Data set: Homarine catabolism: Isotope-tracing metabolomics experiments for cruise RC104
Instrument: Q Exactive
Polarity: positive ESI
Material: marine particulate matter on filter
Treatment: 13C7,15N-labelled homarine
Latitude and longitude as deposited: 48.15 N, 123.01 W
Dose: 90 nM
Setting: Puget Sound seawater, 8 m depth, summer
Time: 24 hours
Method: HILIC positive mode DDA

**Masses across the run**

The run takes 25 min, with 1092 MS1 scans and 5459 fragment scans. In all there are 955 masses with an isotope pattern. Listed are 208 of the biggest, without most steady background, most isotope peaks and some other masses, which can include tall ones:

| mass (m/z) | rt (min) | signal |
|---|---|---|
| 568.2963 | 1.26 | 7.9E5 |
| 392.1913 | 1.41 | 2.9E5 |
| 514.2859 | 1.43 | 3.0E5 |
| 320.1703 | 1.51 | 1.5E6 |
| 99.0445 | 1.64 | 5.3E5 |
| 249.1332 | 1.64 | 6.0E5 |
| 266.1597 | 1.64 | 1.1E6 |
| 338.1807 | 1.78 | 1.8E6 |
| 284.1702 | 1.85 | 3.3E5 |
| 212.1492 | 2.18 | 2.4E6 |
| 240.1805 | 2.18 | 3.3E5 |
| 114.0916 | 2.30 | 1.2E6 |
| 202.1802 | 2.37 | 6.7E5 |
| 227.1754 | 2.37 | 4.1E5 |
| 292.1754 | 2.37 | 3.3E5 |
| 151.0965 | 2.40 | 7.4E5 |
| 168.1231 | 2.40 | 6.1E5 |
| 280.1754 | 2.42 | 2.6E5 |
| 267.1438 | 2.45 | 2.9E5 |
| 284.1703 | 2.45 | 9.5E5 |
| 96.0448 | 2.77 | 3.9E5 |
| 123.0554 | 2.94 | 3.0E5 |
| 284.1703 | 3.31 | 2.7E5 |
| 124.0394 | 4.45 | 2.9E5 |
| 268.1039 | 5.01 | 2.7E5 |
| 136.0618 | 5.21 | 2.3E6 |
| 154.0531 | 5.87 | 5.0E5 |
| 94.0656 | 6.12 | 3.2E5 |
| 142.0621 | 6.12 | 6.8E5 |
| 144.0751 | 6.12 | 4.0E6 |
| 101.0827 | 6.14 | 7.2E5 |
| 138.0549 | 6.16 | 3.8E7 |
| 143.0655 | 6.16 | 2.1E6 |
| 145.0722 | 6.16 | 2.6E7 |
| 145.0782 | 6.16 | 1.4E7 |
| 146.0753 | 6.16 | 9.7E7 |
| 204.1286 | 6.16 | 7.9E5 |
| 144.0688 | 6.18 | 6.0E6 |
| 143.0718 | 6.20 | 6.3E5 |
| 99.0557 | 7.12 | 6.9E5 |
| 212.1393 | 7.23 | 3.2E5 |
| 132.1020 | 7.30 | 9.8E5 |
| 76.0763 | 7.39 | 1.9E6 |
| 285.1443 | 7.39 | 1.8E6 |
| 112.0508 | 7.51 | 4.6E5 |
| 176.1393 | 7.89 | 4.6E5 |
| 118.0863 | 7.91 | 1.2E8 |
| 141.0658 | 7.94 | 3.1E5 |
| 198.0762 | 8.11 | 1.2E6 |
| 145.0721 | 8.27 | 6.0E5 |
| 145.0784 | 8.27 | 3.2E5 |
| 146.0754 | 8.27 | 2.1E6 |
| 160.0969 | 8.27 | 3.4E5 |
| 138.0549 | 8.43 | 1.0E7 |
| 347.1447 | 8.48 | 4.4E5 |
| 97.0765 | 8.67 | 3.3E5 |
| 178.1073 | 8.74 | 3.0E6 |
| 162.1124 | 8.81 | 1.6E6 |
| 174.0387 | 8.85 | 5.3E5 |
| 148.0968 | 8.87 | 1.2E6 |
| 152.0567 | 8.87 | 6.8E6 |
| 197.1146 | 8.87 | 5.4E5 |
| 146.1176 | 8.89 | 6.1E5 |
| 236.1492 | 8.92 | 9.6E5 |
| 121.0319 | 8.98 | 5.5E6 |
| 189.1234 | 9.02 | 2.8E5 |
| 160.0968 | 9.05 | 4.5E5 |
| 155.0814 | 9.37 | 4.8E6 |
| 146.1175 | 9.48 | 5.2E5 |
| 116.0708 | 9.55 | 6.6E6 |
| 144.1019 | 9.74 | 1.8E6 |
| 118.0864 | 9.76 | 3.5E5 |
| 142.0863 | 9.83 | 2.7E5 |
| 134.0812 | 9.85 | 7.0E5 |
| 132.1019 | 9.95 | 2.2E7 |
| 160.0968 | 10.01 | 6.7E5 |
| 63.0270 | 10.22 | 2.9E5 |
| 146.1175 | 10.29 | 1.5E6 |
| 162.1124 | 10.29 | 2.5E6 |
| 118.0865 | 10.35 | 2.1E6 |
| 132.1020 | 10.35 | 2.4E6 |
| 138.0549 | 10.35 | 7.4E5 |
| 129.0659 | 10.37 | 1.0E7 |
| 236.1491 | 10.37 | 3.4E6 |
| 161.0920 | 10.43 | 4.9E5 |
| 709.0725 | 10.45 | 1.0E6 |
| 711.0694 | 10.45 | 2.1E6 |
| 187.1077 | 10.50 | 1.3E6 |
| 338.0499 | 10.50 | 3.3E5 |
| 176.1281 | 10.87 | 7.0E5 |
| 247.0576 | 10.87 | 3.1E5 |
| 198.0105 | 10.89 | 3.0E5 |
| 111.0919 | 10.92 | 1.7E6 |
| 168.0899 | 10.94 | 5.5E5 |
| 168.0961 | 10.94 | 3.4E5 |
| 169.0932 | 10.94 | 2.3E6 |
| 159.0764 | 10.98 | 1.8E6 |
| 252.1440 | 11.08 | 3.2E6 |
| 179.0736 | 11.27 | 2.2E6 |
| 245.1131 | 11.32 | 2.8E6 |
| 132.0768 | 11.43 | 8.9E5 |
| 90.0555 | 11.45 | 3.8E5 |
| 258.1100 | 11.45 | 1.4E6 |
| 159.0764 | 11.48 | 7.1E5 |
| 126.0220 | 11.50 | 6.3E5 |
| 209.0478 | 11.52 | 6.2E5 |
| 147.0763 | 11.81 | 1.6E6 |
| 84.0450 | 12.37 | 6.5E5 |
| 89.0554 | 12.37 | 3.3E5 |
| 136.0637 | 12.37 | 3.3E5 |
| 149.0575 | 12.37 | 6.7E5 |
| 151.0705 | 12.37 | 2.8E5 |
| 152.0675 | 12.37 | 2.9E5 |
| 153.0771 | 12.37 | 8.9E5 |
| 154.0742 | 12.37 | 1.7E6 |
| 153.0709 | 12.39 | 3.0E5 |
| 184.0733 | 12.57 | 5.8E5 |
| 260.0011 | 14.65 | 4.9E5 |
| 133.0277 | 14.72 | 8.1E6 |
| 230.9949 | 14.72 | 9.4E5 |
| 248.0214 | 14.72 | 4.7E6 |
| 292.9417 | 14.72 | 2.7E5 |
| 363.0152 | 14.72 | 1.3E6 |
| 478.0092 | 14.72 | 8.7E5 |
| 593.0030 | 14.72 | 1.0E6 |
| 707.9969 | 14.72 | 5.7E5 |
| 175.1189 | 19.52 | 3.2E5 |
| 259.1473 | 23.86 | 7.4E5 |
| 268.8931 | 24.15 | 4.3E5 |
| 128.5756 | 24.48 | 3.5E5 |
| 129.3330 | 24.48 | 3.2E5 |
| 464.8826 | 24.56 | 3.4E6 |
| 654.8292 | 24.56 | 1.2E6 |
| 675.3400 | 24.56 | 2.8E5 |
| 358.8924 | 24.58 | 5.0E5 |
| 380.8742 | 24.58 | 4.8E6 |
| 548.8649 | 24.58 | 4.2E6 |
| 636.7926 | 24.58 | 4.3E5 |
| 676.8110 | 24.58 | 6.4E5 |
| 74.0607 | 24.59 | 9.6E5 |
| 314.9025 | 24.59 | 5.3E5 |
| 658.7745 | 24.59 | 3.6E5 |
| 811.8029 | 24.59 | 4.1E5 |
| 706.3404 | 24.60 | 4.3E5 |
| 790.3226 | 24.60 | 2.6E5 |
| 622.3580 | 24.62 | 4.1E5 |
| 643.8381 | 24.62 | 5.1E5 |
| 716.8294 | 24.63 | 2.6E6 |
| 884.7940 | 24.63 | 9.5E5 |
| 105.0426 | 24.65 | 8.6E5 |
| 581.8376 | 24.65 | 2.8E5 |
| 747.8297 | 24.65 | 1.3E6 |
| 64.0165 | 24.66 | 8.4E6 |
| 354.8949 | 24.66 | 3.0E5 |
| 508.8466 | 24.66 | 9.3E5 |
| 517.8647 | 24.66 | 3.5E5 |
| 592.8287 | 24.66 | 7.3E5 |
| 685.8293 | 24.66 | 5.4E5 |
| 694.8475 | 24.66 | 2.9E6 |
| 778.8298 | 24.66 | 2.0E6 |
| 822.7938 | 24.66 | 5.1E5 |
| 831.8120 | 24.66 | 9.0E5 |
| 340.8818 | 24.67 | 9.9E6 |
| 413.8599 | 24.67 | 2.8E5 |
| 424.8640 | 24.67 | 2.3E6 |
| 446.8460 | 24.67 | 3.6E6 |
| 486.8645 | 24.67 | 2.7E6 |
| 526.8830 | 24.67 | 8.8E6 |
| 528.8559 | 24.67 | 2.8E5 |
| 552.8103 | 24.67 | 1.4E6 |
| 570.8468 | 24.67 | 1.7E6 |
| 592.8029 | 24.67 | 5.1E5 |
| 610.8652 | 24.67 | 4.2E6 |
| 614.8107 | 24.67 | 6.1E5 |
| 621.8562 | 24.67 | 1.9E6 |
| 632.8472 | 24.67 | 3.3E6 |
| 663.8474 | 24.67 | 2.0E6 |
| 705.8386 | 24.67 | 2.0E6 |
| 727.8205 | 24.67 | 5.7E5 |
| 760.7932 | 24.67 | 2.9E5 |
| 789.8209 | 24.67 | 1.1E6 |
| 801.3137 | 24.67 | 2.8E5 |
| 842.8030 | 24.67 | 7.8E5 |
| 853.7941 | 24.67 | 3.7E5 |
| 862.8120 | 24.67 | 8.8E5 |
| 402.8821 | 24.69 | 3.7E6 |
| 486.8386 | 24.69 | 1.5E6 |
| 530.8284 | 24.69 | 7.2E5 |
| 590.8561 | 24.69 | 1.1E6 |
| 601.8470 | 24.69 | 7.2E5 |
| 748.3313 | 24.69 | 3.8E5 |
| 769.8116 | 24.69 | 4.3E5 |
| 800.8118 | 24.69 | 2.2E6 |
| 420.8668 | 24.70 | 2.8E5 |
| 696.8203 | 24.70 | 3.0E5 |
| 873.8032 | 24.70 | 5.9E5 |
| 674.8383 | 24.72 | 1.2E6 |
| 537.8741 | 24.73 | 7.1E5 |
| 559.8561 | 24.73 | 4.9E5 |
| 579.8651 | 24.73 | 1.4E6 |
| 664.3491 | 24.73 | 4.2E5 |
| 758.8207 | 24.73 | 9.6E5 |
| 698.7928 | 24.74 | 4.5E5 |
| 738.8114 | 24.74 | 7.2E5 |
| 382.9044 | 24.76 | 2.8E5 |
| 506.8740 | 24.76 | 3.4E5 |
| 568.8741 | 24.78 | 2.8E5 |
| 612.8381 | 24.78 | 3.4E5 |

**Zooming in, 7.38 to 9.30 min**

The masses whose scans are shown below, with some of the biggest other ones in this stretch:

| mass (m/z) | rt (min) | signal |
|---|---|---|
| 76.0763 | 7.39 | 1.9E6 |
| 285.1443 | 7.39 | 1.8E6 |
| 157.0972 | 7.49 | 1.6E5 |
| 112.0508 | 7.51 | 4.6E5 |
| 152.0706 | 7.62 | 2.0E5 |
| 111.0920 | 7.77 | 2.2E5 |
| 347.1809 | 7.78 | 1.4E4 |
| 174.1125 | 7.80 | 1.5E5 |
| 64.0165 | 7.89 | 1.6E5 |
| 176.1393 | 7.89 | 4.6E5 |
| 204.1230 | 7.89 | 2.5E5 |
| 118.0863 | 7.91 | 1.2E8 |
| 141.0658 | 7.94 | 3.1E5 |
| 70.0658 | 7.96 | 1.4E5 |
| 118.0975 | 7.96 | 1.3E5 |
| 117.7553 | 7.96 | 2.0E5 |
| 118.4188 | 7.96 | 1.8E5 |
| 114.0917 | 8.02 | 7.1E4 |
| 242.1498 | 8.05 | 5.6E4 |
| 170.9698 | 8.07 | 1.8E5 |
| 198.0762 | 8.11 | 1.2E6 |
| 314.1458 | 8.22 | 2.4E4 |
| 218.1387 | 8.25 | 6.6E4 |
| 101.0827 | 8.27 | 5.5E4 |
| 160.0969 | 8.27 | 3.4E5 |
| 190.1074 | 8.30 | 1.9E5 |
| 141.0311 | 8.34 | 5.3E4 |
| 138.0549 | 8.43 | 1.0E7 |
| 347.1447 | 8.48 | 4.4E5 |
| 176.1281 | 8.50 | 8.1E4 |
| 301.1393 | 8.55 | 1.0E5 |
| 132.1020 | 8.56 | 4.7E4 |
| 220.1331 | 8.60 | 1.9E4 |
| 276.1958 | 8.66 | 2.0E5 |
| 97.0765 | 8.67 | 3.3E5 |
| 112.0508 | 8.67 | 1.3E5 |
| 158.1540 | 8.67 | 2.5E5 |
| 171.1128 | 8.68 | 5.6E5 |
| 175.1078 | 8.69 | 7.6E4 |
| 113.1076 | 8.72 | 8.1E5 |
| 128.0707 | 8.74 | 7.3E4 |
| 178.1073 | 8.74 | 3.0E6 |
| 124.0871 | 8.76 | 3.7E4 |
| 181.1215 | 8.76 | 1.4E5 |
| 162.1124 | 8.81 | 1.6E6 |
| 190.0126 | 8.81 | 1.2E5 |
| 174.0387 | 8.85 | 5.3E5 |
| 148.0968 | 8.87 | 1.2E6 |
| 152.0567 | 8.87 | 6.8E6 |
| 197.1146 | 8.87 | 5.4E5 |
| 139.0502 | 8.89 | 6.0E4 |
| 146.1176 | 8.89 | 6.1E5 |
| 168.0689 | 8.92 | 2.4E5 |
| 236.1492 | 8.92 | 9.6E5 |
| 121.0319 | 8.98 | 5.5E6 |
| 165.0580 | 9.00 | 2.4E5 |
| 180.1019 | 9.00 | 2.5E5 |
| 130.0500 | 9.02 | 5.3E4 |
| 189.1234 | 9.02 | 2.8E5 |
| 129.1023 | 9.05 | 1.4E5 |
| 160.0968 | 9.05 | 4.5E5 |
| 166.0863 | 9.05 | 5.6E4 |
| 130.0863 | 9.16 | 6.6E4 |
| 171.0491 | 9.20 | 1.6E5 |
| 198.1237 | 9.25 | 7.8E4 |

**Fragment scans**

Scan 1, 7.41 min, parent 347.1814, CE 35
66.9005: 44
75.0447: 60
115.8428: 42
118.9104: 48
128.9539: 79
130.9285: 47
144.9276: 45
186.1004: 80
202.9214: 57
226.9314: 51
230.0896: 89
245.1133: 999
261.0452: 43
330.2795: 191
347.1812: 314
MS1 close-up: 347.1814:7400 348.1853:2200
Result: Small ions: 75.0447 C3H7O2+. Formula candidates: C15H27N2O7+, score 0.10. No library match.

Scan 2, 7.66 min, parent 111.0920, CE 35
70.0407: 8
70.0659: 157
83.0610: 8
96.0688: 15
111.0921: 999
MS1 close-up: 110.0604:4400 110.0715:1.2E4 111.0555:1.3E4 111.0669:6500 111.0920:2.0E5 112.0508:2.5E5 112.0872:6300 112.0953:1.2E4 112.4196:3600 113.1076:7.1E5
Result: Tentative composition C6H11N2+. Estimated probability 0.80.
Annotated peaks:
  70.0659 C4H8N+ loss of C2H3N
  83.0610 C4H7N2+ loss of C2H4
  111.0921 C6H11N2+ precursor

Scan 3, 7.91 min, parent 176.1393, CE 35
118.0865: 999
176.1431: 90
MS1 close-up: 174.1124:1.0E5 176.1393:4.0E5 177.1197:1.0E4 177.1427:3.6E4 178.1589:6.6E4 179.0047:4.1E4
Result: Ion formula C7H18N3O2+; adduct and structure open. Estimated probability 0.96.
Annotated peaks:
  118.0865 C5H12NO2+ loss of C2H6N2

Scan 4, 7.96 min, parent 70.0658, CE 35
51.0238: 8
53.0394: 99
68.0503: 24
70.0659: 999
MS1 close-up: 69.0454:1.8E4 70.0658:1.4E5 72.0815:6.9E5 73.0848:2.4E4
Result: Tentative composition C4H8N+. Estimated probability 0.63.
Annotated peaks:
  53.0394 C4H5+ loss of NH3
  70.0659 C4H8N+ precursor

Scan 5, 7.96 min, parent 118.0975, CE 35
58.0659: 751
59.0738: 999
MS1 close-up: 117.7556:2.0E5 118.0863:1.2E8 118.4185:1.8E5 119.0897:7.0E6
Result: Tentative composition C4H12N3O+. Estimated probability 0.54. The spectrum may be mixed.
Annotated peaks:
  58.0659 C3H8N+ loss of CH4N2O

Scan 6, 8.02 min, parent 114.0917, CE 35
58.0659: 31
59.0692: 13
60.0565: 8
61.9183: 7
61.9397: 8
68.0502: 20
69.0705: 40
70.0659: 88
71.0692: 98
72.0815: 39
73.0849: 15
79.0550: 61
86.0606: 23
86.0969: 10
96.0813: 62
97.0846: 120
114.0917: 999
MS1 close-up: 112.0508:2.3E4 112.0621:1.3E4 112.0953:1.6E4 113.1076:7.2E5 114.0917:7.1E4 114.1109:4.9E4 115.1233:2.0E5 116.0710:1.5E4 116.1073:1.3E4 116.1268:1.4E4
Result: Ion C6H12NO+, likely [M+H]+ of C6H11NO; structure open. Estimated probability 0.80.
Structure candidates, most likely first:
  Caprolactam, OC1=NCCCCC1 as [M+H]+ 0.06
  3-iminohexan-2-one, CCCC(=N)C(C)=O as [M+H]+ 0.06
  Aminocaproic acid, NCCCCCC(=O)O as [M+H-H2O]+ 0.06
  Leucine, CC(C)CC(N)C(=O)O as [M+H-H2O]+ 0.03
  other 0.79
Annotated peaks:
  58.0659 C3H8N+ loss of C3H4O
  68.0502 C4H6N+ loss of C2H6O
  69.0705 C5H9+ loss of CH3NO
  70.0659 C4H8N+ loss of C2H4O
  72.0815 C4H10N+ loss of C2H2O
  79.0550 C6H7+ loss of H2O + NH3
  86.0606 C4H8NO+ loss of C2H4
  86.0969 C5H12N+ loss of CO
  96.0813 C6H10N+ loss of H2O
  114.0917 C6H12NO+ precursor

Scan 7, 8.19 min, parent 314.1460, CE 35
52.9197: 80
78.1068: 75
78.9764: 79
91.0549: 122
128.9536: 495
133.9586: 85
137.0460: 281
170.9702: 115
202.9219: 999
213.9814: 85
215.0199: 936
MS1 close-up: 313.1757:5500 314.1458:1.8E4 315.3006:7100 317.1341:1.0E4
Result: Small ions: 137.0460 C5H5N4O+, 91.0549 C7H7+. Formula: undetermined. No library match.

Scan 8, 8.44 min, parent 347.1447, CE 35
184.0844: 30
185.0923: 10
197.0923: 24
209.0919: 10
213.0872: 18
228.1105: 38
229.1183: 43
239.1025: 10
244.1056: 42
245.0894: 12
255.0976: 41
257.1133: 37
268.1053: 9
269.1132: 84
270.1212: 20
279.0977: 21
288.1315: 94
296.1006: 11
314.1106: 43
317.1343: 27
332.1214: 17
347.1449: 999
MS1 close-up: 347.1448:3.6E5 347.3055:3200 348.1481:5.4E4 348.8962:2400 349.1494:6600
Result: Ion C14H23N2O8+, likely [M+H]+ of C14H22N2O8; structure open. Estimated probability 0.99.
Structure candidates for C14H22N2O8 [M+H]+, most likely first:
  Porphyra-334, COC1=C(NC(C(=O)O)C(C)O)CC(O)(CO)CC1=NCC(=O)O 0.12
  other 0.88
Annotated peaks:
  184.0844 C8H12N2O3+•
  185.0923 C8H13N2O3+
  197.0923 C9H13N2O3+
  209.0919 C10H13N2O3+
  213.0872 C9H13N2O4+
  228.1105 C10H16N2O4+•
  229.1183 C10H17N2O4+
  239.1025 C11H15N2O4+
  244.1056 C10H16N2O5+•
  245.0894 C10H15NO6+•
  255.0976 C11H15N2O5+ loss of C3H8O3
  257.1133 C11H17N2O5+ loss of C3H6O3
  269.1132 C12H17N2O5+ loss of C2H6O3
  270.1212 C12H18N2O5+•
  279.0977 C13H15N2O5+
  288.1315 C12H20N2O6+•
  296.1006 C13H16N2O6+•
  317.1343 C13H21N2O7+ loss of CH2O
  332.1214 C13H20N2O8+•
  347.1449 C14H23N2O8+ precursor

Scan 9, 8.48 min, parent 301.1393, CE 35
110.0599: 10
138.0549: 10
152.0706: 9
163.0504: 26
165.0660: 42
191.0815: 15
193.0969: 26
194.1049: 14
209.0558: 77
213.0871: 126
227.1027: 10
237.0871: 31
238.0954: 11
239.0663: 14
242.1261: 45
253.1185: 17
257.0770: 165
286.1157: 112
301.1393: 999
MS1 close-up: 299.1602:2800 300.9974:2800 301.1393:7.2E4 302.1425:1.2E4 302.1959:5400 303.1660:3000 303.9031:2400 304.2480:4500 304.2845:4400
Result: Ion C13H21N2O6+, likely [M+H]+ of C13H20N2O6; structure open. Estimated probability 0.96.
Annotated peaks:
  110.0599 C6H8NO+
  138.0549 C7H8NO2+
  152.0706 C8H10NO2+
  163.0504 C8H7N2O2+
  165.0660 C8H9N2O2+
  191.0815 C10H11N2O2+
  193.0969 C10H13N2O2+
  213.0871 C9H13N2O4+ loss of C4H8O2
  227.1027 C10H15N2O4+ loss of C3H6O2
  237.0871 C11H13N2O4+
  239.0663 C10H11N2O5+
  242.1261 C11H18N2O4+•
  253.1185 C12H17N2O4+ loss of CH4O2
  257.0770 C10H13N2O6+ loss of C3H8
  301.1393 C13H21N2O6+ precursor

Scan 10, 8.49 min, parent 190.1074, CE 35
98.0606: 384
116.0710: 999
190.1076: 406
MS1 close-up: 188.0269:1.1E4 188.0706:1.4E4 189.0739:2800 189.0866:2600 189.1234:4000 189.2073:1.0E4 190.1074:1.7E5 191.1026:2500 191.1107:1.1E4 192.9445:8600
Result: Ion formula C8H16NO4+; adduct and structure open. Estimated probability 1.00.
Annotated peaks:
  98.0606 C5H8NO+ loss of C3H8O3
  116.0710 C5H10NO2+ loss of C3H6O2
  190.1076 C8H16NO4+ precursor

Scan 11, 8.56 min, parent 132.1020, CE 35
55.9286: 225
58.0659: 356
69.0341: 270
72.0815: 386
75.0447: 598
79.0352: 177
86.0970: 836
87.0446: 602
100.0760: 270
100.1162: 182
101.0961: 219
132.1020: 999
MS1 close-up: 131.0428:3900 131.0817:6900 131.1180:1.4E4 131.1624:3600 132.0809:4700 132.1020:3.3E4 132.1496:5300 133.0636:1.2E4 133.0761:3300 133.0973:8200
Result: Ion C6H14NO2+, likely [M+H]+ of C6H13NO2; structure open. Estimated probability 0.90.
Annotated peaks:
  58.0659 C3H8N+ loss of C3H6O2
  69.0341 C4H5O+
  72.0815 C4H10N+ loss of C2H4O2
  75.0447 C3H7O2+ loss of C3H7N
  86.0970 C5H12N+ loss of CH2O2
  87.0446 C4H7O2+ loss of C2H7N
  100.0760 C5H10NO+ loss of CH4O
  132.1020 C6H14NO2+ precursor

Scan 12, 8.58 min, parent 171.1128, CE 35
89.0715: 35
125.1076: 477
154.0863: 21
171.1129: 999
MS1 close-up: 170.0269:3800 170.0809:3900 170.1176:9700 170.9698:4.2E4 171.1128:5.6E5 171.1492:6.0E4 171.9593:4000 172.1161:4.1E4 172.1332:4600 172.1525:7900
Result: Ion C8H15N2O2+, likely [M+H]+ of C8H14N2O2; structure open. Estimated probability 0.85. Class: Carboxylic acids and derivatives.
Annotated peaks:
  89.0715 C3H9N2O+ loss of C5H6O
  125.1076 C7H13N2+ loss of CH2O2
  154.0863 C8H12NO2+ loss of NH3
  171.1129 C8H15N2O2+ precursor

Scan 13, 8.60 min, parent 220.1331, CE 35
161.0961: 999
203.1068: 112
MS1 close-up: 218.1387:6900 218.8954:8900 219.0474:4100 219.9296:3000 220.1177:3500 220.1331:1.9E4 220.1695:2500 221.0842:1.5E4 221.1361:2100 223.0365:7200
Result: Ion formula C13H18NO2+; adduct and structure open. Estimated probability 0.98.
Annotated peaks:
  161.0961 C11H13O+ loss of C2H5NO
  203.1068 C13H15O2+ loss of NH3

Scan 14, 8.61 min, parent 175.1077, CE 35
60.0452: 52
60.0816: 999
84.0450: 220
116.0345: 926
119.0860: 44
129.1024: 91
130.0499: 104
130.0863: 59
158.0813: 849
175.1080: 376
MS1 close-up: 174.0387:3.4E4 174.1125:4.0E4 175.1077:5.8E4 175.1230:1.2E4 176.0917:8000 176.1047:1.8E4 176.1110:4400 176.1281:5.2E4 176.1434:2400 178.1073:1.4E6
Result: Ion C7H15N2O3+, likely [M+H]+ of C7H14N2O3; structure open. Estimated probability 0.92.
Structure candidates for C7H14N2O3 [M+H]+, most likely first:
  4-amino-4-oxo-2-(propylamino)butanoic acid, CCCNC(CC(N)=O)C(=O)O 0.07
  Theanine, CCNC(=O)CCC(N)C(=O)O 0.07
  other 0.86
Annotated peaks:
  60.0452 C2H6NO+
  60.0816 C3H10N+
  84.0450 C4H6NO+ loss of C3H9NO2
  116.0345 C4H6NO3+ loss of C3H9N
  129.1024 C6H13N2O+ loss of CH2O2
  130.0499 C5H8NO3+ loss of C2H7N
  130.0863 C6H12NO2+ loss of CH3NO
  158.0813 C7H12NO3+ loss of NH3
  175.1080 C7H15N2O3+ precursor

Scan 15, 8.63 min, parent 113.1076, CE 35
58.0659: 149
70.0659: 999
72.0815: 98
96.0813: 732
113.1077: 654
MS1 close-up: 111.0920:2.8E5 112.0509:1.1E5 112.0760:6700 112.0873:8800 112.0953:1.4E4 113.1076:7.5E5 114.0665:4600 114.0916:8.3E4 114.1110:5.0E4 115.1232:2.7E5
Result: Ion C6H13N2+, likely [M+H]+ of C6H12N2; structure open. Estimated probability 0.96.
Annotated peaks:
  58.0659 C3H8N+ loss of C3H5N
  70.0659 C4H8N+ loss of C2H5N
  72.0815 C4H10N+ loss of C2H3N
  96.0813 C6H10N+ loss of NH3
  113.1077 C6H13N2+ precursor

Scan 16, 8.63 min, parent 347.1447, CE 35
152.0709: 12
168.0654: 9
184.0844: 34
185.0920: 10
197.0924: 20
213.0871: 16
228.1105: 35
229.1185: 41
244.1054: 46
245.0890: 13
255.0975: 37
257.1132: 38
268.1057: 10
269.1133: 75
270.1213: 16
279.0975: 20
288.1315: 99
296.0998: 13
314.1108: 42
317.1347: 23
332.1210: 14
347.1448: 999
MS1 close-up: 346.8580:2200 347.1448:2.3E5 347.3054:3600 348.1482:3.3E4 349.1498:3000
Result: Ion C14H23N2O8+, likely [M+H]+ of C14H22N2O8; structure open. Estimated probability 0.99. Class: Carboxylic acids and derivatives.
Structure candidates for C14H22N2O8 [M+H]+, most likely first:
  Porphyra-334, COC1=C(NC(C(=O)O)C(C)O)CC(O)(CO)CC1=NCC(=O)O 0.12
  other 0.88
Annotated peaks:
  152.0709 C8H10NO2+
  168.0654 C8H10NO3+
  184.0844 C8H12N2O3+•
  185.0920 C8H13N2O3+
  197.0924 C9H13N2O3+
  213.0871 C9H13N2O4+
  228.1105 C10H16N2O4+•
  229.1185 C10H17N2O4+
  244.1054 C10H16N2O5+•
  255.0975 C11H15N2O5+ loss of C3H8O3
  257.1132 C11H17N2O5+ loss of C3H6O3
  269.1133 C12H17N2O5+ loss of C2H6O3
  270.1213 C12H18N2O5+•
  279.0975 C13H15N2O5+
  288.1315 C12H20N2O6+•
  314.1108 C13H18N2O7+•
  317.1347 C13H21N2O7+ loss of CH2O
  347.1448 C14H23N2O8+ precursor

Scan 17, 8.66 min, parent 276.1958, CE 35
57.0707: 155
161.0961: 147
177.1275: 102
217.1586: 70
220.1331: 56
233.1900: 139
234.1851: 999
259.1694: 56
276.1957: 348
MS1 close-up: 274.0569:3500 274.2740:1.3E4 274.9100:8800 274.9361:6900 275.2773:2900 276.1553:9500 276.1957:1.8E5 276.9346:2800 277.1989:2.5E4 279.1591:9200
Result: Ion formula C17H26NO2+; adduct and structure open. Estimated probability 0.93.
Structure candidates for C17H25NO2 [M+H]+, most likely first:
  CC(C)(C)c1cc(C2CC(=O)N2)cc(C(C)(C)C)c1O (in silico) 0.10
  3-(3,5-ditert-butyl-2-hydroxyphenyl)prop-2-enamide, CC(C)(C)c1cc(C=CC(N)=O)c(O)c(C(C)(C)C)c1 0.03
  other 0.87
Annotated peaks:
  57.0707 C4H9+
  161.0961 C11H13O+
  177.1275 C12H17O+ loss of C5H9NO
  217.1586 C15H21O+ loss of C2H5NO
  220.1331 C13H18NO2+ loss of C4H8
  233.1900 C16H25O+ loss of HNCO
  234.1851 C15H24NO+ loss of C2H2O
  259.1694 C17H23O2+ loss of NH3
  276.1957 C17H26NO2+ precursor

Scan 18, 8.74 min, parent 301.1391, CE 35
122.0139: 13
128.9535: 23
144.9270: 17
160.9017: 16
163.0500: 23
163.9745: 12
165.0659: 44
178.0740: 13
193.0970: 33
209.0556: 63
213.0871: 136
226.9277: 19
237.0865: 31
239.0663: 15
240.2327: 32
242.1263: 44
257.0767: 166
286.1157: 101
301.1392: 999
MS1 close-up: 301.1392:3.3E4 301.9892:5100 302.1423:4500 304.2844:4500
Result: Ion C13H21N2O6+, likely [M+H]+ of C13H20N2O6; structure open. Estimated probability 0.93.
Annotated peaks:
  163.0500 C8H7N2O2+
  165.0659 C8H9N2O2+
  193.0970 C10H13N2O2+
  213.0871 C9H13N2O4+ loss of C4H8O2
  239.0663 C10H11N2O5+
  242.1263 C11H18N2O4+•
  257.0767 C10H13N2O6+ loss of C3H8
  301.1392 C13H21N2O6+ precursor

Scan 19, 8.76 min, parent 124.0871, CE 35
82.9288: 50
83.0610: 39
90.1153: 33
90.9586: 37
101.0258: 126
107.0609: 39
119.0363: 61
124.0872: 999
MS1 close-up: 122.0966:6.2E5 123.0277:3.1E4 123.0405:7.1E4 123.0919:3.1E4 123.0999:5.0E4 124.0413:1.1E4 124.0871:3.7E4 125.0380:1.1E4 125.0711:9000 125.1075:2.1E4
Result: Tentative composition C6H10N3+. The spectrum may be mixed.

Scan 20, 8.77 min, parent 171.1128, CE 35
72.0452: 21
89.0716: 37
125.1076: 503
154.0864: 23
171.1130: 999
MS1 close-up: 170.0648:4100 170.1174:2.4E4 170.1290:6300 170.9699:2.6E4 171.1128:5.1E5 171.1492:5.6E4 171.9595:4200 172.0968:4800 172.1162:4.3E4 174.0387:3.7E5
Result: Ion C8H15N2O2+, likely [M+H]+ of C8H14N2O2; structure open. Estimated probability 0.85.
Annotated peaks:
  72.0452 C3H6NO+ loss of C5H9NO
  89.0716 C3H9N2O+ loss of C5H6O
  125.1076 C7H13N2+ loss of CH2O2
  154.0864 C8H12NO2+ loss of NH3
  171.1130 C8H15N2O2+ precursor

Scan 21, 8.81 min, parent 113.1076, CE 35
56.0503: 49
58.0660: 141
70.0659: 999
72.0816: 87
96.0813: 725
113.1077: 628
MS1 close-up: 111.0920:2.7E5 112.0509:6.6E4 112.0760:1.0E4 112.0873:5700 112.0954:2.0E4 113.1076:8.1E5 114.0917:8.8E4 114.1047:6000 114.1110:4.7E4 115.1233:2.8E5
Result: Ion C6H13N2+, likely [M+H]+ of C6H12N2; structure open. Estimated probability 0.96.
Annotated peaks:
  56.0503 C3H6N+ loss of C3H7N
  58.0660 C3H8N+ loss of C3H5N
  70.0659 C4H8N+ loss of C2H5N
  72.0816 C4H10N+ loss of C2H3N
  96.0813 C6H10N+ loss of NH3
  113.1077 C6H13N2+ precursor

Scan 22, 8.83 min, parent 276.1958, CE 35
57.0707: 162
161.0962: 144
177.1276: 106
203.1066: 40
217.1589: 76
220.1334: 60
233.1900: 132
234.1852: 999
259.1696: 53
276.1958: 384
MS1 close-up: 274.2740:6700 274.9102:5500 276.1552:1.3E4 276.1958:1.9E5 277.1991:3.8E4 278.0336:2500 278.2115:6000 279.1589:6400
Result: Ion formula C17H26NO2+; adduct and structure open. Estimated probability 0.93.
Structure candidates for C17H25NO2 [M+H]+, most likely first:
  CC(C)(C)c1cc(C2CC(=O)N2)cc(C(C)(C)C)c1O (in silico) 0.10
  3-(3,5-ditert-butyl-2-hydroxyphenyl)prop-2-enamide, CC(C)(C)c1cc(C=CC(N)=O)c(O)c(C(C)(C)C)c1 0.03
  other 0.87
Annotated peaks:
  57.0707 C4H9+
  161.0962 C11H13O+
  177.1276 C12H17O+ loss of C5H9NO
  203.1066 C13H15O2+ loss of C4H11N
  217.1589 C15H21O+ loss of C2H5NO
  220.1334 C13H18NO2+ loss of C4H8
  233.1900 C16H25O+ loss of HNCO
  234.1852 C15H24NO+ loss of C2H2O
  259.1696 C17H23O2+ loss of NH3
  276.1958 C17H26NO2+ precursor

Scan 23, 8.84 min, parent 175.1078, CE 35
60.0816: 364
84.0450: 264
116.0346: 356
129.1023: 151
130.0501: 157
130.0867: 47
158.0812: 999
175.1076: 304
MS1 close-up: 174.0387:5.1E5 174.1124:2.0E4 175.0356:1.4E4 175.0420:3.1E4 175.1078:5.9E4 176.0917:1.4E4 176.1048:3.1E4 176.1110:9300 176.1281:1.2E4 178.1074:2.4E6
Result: Ion C7H15N2O3+, likely [M+H]+ of C7H14N2O3; structure open. Estimated probability 0.94.
Structure candidates for C7H14N2O3 [M+H]+, most likely first:
  4-amino-4-oxo-2-(propylamino)butanoic acid, CCCNC(CC(N)=O)C(=O)O 0.07
  Theanine, CCNC(=O)CCC(N)C(=O)O 0.07
  other 0.86
Annotated peaks:
  60.0816 C3H10N+
  84.0450 C4H6NO+ loss of C3H9NO2
  116.0346 C4H6NO3+ loss of C3H9N
  129.1023 C6H13N2O+ loss of CH2O2
  130.0501 C5H8NO3+ loss of C2H7N
  130.0867 C6H12NO2+ loss of CH3NO
  158.0812 C7H12NO3+ loss of NH3
  175.1076 C7H15N2O3+ precursor

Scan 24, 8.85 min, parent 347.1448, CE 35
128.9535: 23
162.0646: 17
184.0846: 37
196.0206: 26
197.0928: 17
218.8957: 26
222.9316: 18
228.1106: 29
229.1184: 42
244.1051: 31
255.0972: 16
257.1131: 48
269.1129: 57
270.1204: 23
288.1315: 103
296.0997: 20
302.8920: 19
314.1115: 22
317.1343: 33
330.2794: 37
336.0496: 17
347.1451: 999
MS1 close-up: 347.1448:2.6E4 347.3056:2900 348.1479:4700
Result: Ion C14H23N2O8+, likely [M+H]+ of C14H22N2O8; structure open. Estimated probability 0.94. Class: Carboxylic acids and derivatives.
Structure candidates for C14H22N2O8 [M+H]+, most likely first:
  Porphyra-334, COC1=C(NC(C(=O)O)C(C)O)CC(O)(CO)CC1=NCC(=O)O 0.11
  COC1=C(NC=C(O)CO)CC(O)(CO)CC1=NC(CO)C(=O)O (in silico) 0.05
  other 0.84
Annotated peaks:
  184.0846 C8H12N2O3+•
  197.0928 C9H13N2O3+
  228.1106 C10H16N2O4+•
  229.1184 C10H17N2O4+
  244.1051 C10H16N2O5+•
  257.1131 C11H17N2O5+ loss of C3H6O3
  288.1315 C12H20N2O6+•
  314.1115 C13H18N2O7+•
  317.1343 C13H21N2O7+ loss of CH2O
  347.1451 C14H23N2O8+ precursor

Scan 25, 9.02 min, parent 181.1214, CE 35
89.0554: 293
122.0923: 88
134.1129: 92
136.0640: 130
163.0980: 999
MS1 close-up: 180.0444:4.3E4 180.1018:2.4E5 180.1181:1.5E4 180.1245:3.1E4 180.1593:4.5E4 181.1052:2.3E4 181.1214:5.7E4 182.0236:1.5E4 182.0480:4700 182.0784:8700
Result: Neutral losses: C2H7N to 136.0640. Formula: undetermined. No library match.

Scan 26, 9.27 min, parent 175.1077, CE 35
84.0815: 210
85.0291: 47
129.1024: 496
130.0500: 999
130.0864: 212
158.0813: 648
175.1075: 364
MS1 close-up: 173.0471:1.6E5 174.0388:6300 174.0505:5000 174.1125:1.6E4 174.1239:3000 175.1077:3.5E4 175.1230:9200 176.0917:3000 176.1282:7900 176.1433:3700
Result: Ion C7H15N2O3+, likely [M+H]+ of C7H14N2O3; structure open. Estimated probability 0.94.
Structure candidates for C7H14N2O3 [M+H]+, most likely first:
  5-amino-2-(dimethylamino)-5-oxopentanoic acid, CN(C)C(CCC(N)=O)C(=O)O 0.07
  Glutamine, N-ethyl-, CCNC(CCC(N)=O)C(=O)O 0.04
  Theanine, CCNC(=O)CCC(N)C(=O)O 0.03
  other 0.86
Annotated peaks:
  84.0815 C5H10N+ loss of C2H5NO3
  85.0291 C4H5O2+ loss of C3H10N2O
  129.1024 C6H13N2O+ loss of CH2O2
  130.0500 C5H8NO3+ loss of C2H7N
  130.0864 C6H12NO2+ loss of CH3NO
  158.0813 C7H12NO3+ loss of NH3
  175.1075 C7H15N2O3+ precursor

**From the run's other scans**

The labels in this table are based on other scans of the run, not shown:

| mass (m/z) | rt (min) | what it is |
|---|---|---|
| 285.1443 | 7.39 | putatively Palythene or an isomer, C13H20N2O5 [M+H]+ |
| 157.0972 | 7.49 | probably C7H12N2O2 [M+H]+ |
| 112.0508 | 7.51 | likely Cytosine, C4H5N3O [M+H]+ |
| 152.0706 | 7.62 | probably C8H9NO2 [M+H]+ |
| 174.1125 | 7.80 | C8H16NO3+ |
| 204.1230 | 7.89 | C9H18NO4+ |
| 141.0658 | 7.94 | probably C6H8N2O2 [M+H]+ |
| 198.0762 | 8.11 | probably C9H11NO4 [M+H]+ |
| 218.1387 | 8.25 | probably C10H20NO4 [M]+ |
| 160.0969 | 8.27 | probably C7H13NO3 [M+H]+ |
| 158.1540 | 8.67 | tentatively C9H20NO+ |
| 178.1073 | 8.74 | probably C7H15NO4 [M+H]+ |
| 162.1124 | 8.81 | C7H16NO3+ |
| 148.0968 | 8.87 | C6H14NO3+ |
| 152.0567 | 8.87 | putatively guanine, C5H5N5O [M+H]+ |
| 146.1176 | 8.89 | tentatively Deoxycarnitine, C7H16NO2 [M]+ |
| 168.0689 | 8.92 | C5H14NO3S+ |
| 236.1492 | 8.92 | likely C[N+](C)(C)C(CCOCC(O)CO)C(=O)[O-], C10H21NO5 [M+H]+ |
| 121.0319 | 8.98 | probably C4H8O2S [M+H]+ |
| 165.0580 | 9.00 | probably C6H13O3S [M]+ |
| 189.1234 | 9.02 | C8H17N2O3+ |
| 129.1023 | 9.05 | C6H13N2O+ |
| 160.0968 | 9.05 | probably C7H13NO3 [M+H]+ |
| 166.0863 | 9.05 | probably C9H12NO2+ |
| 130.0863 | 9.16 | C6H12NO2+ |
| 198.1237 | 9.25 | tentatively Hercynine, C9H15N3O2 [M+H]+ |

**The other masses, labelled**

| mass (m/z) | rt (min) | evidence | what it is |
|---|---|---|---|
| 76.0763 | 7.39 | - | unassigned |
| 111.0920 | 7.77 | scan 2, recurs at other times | tentatively C6H11N2+ (perhaps background, or a peak's tail) |
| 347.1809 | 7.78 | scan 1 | unassigned |
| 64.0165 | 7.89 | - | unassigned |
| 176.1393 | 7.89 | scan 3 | C7H18N3O2+ |
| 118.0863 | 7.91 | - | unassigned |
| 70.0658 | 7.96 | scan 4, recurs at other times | tentatively C4H8N+ (perhaps background, or a peak's tail) |
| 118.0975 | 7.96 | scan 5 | tentatively C4H12N3O+ (the spectrum may be mixed) |
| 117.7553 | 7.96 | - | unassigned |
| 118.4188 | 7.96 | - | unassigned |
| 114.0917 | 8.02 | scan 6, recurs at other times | probably C6H11NO [M+H]+ (perhaps background, or a peak's tail) |
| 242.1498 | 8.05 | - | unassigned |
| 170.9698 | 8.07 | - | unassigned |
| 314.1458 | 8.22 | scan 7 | unassigned |
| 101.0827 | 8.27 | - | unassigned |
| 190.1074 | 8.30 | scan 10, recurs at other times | C8H16NO4+ (perhaps background, or a peak's tail) |
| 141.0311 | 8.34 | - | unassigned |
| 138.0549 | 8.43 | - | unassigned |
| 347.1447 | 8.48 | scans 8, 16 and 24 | probably C14H22N2O8 [M+H]+ |
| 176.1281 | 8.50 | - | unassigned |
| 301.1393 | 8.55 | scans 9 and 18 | probably C13H20N2O6 [M+H]+ |
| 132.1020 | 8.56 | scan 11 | probably C6H13NO2 [M+H]+ |
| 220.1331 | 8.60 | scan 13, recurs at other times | C13H18NO2+ (perhaps background, or a peak's tail) |
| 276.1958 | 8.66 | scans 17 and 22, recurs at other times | C17H26NO2+ (perhaps background, or a peak's tail) |
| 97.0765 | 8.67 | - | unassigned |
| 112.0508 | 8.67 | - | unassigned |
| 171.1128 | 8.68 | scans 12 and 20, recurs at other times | probably C8H14N2O2 [M+H]+ (perhaps background, or a peak's tail) |
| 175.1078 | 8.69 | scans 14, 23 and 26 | probably C7H14N2O3 [M+H]+ |
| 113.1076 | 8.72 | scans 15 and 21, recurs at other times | probably C6H12N2 [M+H]+ (perhaps background, or a peak's tail) |
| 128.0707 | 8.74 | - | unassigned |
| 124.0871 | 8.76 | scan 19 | tentatively C6H10N3+ (the spectrum may be mixed) |
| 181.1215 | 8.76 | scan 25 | unassigned |
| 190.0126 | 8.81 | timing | probably [M+K]+ of the molecule that gives 152.0567 (putatively guanine) |
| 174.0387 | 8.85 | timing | probably [M+Na]+ of the molecule that gives 152.0567 (putatively guanine) |
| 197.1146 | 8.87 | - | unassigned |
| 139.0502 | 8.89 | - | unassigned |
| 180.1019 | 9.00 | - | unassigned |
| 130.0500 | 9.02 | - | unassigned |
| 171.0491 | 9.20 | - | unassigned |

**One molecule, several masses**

- At 8.87 min, 3 masses probably come from one molecule, putatively guanine (C5H5N5O): 152.0567 [M+H]+, 174.0387 [M+Na]+ and 190.0126 [M+K]+.